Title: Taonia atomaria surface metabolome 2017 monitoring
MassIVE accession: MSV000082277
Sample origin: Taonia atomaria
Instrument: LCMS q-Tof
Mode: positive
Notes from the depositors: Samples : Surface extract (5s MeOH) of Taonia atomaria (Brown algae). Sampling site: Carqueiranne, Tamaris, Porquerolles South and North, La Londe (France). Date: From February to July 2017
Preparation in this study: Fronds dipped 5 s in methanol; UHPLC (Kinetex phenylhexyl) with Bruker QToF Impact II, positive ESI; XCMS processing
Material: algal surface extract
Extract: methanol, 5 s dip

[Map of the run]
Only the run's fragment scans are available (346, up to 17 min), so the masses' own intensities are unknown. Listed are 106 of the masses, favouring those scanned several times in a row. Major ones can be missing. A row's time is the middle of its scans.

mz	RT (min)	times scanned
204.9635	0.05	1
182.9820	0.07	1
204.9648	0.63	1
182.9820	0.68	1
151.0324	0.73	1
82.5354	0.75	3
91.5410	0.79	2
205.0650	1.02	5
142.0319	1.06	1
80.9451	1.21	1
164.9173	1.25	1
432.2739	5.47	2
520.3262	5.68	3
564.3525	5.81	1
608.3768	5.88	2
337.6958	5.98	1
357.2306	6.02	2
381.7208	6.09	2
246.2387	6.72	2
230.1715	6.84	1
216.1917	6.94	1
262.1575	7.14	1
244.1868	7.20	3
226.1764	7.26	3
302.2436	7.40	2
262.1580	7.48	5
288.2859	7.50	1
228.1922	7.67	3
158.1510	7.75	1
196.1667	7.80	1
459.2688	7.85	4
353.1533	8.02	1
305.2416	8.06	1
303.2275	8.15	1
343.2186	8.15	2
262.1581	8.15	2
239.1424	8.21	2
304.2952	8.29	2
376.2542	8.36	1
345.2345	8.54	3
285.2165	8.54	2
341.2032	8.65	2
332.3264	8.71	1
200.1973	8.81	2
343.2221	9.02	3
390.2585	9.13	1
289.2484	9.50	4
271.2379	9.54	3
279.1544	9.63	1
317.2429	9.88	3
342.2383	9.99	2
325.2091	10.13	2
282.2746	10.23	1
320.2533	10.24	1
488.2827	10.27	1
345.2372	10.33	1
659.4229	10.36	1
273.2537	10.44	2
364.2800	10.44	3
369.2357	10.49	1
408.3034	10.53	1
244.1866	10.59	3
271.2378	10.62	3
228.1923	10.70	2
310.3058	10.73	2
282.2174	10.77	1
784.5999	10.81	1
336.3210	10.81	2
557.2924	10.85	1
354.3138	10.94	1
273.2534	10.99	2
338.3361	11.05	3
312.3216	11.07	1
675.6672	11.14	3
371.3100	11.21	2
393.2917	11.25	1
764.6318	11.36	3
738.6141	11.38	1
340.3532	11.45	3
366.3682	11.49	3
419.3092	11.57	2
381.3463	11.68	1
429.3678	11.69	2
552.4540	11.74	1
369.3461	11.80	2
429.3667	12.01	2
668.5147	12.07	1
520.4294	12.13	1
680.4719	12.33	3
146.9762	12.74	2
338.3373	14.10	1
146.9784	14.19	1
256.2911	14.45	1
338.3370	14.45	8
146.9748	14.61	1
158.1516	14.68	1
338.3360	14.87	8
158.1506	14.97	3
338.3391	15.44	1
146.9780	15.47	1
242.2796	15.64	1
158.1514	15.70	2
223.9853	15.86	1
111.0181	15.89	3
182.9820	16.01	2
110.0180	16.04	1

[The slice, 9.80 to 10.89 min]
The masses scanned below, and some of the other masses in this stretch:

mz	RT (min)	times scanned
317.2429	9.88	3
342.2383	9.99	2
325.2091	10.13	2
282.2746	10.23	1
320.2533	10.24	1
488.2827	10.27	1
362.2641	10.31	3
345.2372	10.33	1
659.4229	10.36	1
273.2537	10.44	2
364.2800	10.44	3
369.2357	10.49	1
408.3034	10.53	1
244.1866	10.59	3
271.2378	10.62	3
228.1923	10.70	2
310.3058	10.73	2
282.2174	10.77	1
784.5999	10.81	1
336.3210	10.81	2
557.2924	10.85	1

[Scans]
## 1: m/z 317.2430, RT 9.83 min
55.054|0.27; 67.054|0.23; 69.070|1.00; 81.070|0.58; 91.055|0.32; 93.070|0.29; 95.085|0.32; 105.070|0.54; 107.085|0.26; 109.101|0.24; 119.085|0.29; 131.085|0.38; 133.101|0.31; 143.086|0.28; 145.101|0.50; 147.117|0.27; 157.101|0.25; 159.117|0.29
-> The ion is C21H33O2+.

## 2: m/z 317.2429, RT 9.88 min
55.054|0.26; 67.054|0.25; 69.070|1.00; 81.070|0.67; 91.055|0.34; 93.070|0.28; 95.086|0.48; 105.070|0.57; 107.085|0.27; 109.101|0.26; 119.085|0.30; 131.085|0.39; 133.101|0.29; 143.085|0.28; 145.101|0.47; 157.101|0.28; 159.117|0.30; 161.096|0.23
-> The ion is C21H33O2+.

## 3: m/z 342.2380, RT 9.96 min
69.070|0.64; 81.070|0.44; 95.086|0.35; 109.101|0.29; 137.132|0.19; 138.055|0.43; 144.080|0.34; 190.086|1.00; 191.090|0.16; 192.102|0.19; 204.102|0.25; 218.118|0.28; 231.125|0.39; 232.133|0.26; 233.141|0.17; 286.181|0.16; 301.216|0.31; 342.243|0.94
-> Ion formula probably C22H32NO2+.

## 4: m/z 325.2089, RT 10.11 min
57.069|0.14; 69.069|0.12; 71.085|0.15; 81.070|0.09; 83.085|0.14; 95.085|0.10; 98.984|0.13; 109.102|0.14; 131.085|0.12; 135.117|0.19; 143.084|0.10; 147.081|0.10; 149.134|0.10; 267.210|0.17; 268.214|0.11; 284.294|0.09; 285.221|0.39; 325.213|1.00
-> Small ions: 109.102 C8H13+, 83.085 C6H11+, 71.085 C5H11+, 69.069 C5H9+, 57.069 C4H9+.

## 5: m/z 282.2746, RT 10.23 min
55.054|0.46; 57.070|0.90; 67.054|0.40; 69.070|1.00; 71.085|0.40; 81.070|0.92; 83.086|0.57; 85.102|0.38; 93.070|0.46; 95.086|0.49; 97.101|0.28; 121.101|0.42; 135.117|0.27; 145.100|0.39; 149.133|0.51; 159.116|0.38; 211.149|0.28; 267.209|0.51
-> Small ions: 81.070 C6H9+, 69.070 C5H9+, 67.054 C5H7+, 57.070 C4H9+, 55.054 C4H7+.

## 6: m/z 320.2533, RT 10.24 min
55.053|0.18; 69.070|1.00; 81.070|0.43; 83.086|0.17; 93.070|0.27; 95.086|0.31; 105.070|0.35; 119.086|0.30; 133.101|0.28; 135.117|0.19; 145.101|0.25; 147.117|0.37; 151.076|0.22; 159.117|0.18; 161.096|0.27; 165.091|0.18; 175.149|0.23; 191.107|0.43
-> Small ions: 119.086 C9H11+, 105.070 C8H9+, 95.086 C7H11+, 81.070 C6H9+, 69.070 C5H9+.

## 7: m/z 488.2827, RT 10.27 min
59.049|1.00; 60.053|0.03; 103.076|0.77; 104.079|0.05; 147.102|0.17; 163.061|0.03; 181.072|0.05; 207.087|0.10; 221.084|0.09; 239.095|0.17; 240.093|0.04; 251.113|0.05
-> Ranked ion formulas (unconfirmed): C24H42NO9+, score 0.47. Small ions: 103.076 C5H11O2+, 59.049 C3H7O+.

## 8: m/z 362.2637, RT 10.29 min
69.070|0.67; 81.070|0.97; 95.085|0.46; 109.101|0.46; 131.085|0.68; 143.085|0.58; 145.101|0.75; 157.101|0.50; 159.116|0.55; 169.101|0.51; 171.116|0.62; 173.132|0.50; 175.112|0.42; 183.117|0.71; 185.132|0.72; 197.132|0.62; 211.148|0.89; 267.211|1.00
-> Ion formula probably C22H36NO3+.

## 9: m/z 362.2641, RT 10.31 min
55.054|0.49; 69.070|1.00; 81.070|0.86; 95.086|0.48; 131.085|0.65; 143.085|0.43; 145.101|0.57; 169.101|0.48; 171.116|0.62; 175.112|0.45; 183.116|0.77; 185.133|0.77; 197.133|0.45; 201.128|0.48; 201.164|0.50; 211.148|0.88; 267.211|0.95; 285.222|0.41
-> Ion formula probably C22H36NO3+.

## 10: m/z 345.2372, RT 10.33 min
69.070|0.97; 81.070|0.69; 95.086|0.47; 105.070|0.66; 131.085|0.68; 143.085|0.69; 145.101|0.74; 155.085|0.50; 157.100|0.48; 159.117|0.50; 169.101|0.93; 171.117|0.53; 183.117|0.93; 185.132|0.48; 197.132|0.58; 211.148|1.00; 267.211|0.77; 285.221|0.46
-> Ranked ion formulas (unconfirmed): C20H34NaO3+, score 0.28. Small ions: 169.101 C13H13+, 145.101 C11H13+, 143.085 C11H11+, 81.070 C6H9+, 69.070 C5H9+.

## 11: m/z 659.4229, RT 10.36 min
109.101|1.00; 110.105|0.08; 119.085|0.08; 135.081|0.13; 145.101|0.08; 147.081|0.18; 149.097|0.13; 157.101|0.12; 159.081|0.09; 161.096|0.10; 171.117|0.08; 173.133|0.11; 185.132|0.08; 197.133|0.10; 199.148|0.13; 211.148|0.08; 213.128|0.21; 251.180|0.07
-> Likely Fucoxanthin, CC(=O)OC1CC(C)(C)C(=C=CC(C)=CC=CC(C)=CC=CC=C(C)C=CC=C(C)C(=O)CC23OC2(C)CC(O)CC3(C)C)C(C)(O)C1 (C42H58O6, [M+H]+).
Chance of each structure for C42H58O6 [M+H]+:
86% Fucoxanthin, CC(=O)OC1CC(C)(C)C(=C=CC(C)=CC=CC(C)=CC=CC=C(C)C=CC=C(C)C(=O)CC23OC2(C)CC(O)CC3(C)C)C(C)(O)C1
14% none of these

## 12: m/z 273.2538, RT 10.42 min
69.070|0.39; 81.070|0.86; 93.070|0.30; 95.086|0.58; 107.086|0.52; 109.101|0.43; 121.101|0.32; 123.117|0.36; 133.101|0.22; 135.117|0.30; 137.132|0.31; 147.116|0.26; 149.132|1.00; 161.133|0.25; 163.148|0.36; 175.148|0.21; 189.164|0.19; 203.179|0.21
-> The ion is C20H33+.

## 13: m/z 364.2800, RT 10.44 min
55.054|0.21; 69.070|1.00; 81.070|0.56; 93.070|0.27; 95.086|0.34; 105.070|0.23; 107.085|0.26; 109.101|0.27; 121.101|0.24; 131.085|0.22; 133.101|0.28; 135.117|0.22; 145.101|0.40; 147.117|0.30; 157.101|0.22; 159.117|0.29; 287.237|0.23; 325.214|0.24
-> Likely formula C22H34O3 ([M+NH4]+, ion C22H38NO3+).

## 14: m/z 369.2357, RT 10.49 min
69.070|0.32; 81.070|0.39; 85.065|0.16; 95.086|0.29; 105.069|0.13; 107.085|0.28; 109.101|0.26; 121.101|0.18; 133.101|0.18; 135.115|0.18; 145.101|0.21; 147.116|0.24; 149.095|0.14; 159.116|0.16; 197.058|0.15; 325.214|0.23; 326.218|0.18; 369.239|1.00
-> Elutes with scan 13, and the two masses fit one molecule, C22H34O3, as [M+NH4]+ there and [M+Na]+ here. The ion is then C22H34NaO3+.

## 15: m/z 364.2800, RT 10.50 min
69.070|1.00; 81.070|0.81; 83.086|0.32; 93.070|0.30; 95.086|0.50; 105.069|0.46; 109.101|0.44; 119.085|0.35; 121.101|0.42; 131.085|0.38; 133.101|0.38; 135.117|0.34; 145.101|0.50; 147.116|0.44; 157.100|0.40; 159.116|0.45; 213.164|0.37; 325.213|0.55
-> Likely formula C22H34O3 ([M+NH4]+, ion C22H38NO3+).

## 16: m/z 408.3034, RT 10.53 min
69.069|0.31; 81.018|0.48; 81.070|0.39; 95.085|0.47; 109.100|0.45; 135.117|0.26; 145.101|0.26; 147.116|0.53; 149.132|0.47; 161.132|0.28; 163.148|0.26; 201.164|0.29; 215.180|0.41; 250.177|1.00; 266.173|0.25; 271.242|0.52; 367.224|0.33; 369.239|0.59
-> Small ions: 149.132 C11H17+, 147.116 C11H15+, 109.100 C8H13+, 95.085 C7H11+, 81.070 C6H9+.

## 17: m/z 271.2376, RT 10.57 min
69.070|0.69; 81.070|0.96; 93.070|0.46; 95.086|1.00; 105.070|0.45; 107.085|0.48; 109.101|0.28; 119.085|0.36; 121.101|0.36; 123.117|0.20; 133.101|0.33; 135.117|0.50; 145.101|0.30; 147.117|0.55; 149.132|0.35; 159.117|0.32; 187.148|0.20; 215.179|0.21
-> Small ions: 135.117 C10H15+, 107.085 C8H11+, 95.086 C7H11+, 81.070 C6H9+, 69.070 C5H9+.

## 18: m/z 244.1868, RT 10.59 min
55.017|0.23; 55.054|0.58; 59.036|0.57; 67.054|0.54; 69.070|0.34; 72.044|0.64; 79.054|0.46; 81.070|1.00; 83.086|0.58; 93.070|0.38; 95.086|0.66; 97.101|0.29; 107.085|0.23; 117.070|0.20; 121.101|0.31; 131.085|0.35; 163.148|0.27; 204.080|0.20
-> Likely formula C13H25NO3 ([M+H]+, ion C13H26NO3+).
Chance of each structure for C13H25NO3 [M+H]+:
17% 13-amino-13-oxotridecanoic acid, NC(=O)CCCCCCCCCCCC(=O)O (in silico)
83% none of these

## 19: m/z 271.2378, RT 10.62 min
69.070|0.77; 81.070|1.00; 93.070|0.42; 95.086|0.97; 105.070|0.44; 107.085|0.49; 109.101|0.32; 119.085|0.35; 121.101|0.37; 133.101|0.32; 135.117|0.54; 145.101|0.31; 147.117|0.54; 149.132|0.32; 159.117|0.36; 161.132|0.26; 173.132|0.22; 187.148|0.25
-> The ion is C20H31+.

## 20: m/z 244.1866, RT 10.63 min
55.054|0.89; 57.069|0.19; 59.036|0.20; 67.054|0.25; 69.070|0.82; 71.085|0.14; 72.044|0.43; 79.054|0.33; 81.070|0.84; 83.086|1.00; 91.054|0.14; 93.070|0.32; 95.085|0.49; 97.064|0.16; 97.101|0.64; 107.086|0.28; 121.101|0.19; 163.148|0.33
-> Not annotated.

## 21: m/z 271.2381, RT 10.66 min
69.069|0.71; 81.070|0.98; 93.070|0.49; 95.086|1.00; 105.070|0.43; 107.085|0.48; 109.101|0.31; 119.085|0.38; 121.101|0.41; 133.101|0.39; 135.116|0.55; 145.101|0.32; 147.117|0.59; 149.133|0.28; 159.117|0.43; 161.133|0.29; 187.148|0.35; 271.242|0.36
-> The ion is C20H31+.

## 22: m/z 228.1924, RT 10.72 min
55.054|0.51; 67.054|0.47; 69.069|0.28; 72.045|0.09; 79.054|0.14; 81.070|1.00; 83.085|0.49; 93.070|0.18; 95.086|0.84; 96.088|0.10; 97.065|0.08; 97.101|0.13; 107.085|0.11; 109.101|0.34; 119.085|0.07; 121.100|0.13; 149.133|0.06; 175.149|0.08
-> The ion is C13H26NO2+.

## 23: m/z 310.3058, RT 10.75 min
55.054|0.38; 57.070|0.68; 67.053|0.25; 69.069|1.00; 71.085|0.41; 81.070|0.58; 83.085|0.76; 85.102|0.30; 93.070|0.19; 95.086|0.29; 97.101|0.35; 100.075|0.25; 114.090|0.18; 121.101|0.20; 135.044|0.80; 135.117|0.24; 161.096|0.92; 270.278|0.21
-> Likely formula C20H39NO ([M+H]+, ion C20H40NO+).

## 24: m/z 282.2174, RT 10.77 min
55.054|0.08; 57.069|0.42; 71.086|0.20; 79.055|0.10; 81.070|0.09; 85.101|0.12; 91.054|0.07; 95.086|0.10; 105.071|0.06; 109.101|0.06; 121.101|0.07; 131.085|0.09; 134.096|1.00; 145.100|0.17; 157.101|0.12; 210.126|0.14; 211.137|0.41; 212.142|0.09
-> Small ions: 145.100 C11H13+, 134.096 C9H12N+, 85.101 C6H13+, 71.086 C5H11+, 57.069 C4H9+.

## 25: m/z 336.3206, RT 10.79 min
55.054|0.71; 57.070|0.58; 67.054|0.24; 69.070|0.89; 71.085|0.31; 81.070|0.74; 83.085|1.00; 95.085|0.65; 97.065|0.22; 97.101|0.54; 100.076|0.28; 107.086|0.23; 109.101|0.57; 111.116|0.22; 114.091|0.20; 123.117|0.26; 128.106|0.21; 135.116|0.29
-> A weak lead: FA 22:2 amide, C22H41NO, [M+H]+.

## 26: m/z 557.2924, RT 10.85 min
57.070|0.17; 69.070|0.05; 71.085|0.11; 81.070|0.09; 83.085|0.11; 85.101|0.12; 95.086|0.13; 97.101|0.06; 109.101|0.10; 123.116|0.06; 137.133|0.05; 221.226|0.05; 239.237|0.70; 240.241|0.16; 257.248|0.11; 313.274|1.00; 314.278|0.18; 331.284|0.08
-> A weak lead: SQMG 16:0, C25H48O11S, [M+H]+.

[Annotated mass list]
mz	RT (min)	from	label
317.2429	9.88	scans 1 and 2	C21H33O2+
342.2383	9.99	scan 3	tentatively C22H32NO2+
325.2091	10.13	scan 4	unknown
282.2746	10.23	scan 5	unknown
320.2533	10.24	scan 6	unknown
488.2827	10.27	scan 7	unknown
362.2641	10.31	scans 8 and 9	tentatively C22H36NO3+
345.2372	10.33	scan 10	unknown
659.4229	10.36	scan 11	likely Fucoxanthin, C42H58O6 [M+H]+
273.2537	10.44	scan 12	C20H33+
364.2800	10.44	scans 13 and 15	probably C22H34O3 [M+NH4]+
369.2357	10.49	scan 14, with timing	probably [M+Na]+ of the molecule that gives 364.2800 (C22H34O3)
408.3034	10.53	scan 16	unknown
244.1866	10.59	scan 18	probably C13H25NO3 [M+H]+
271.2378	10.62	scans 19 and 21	C20H31+
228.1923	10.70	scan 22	C13H26NO2+
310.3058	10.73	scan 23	probably C20H39NO [M+H]+
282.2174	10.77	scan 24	unknown
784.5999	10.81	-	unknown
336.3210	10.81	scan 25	tentatively FA 22:2 amide, C22H41NO [M+H]+, usually a lab contaminant
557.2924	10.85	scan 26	tentatively SQMG 16:0, C25H48O11S [M+H]+

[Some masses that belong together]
- At 10.44 min, 2 masses probably come from one molecule, C22H34O3: 364.2800 [M+NH4]+ and 369.2357 [M+Na]+.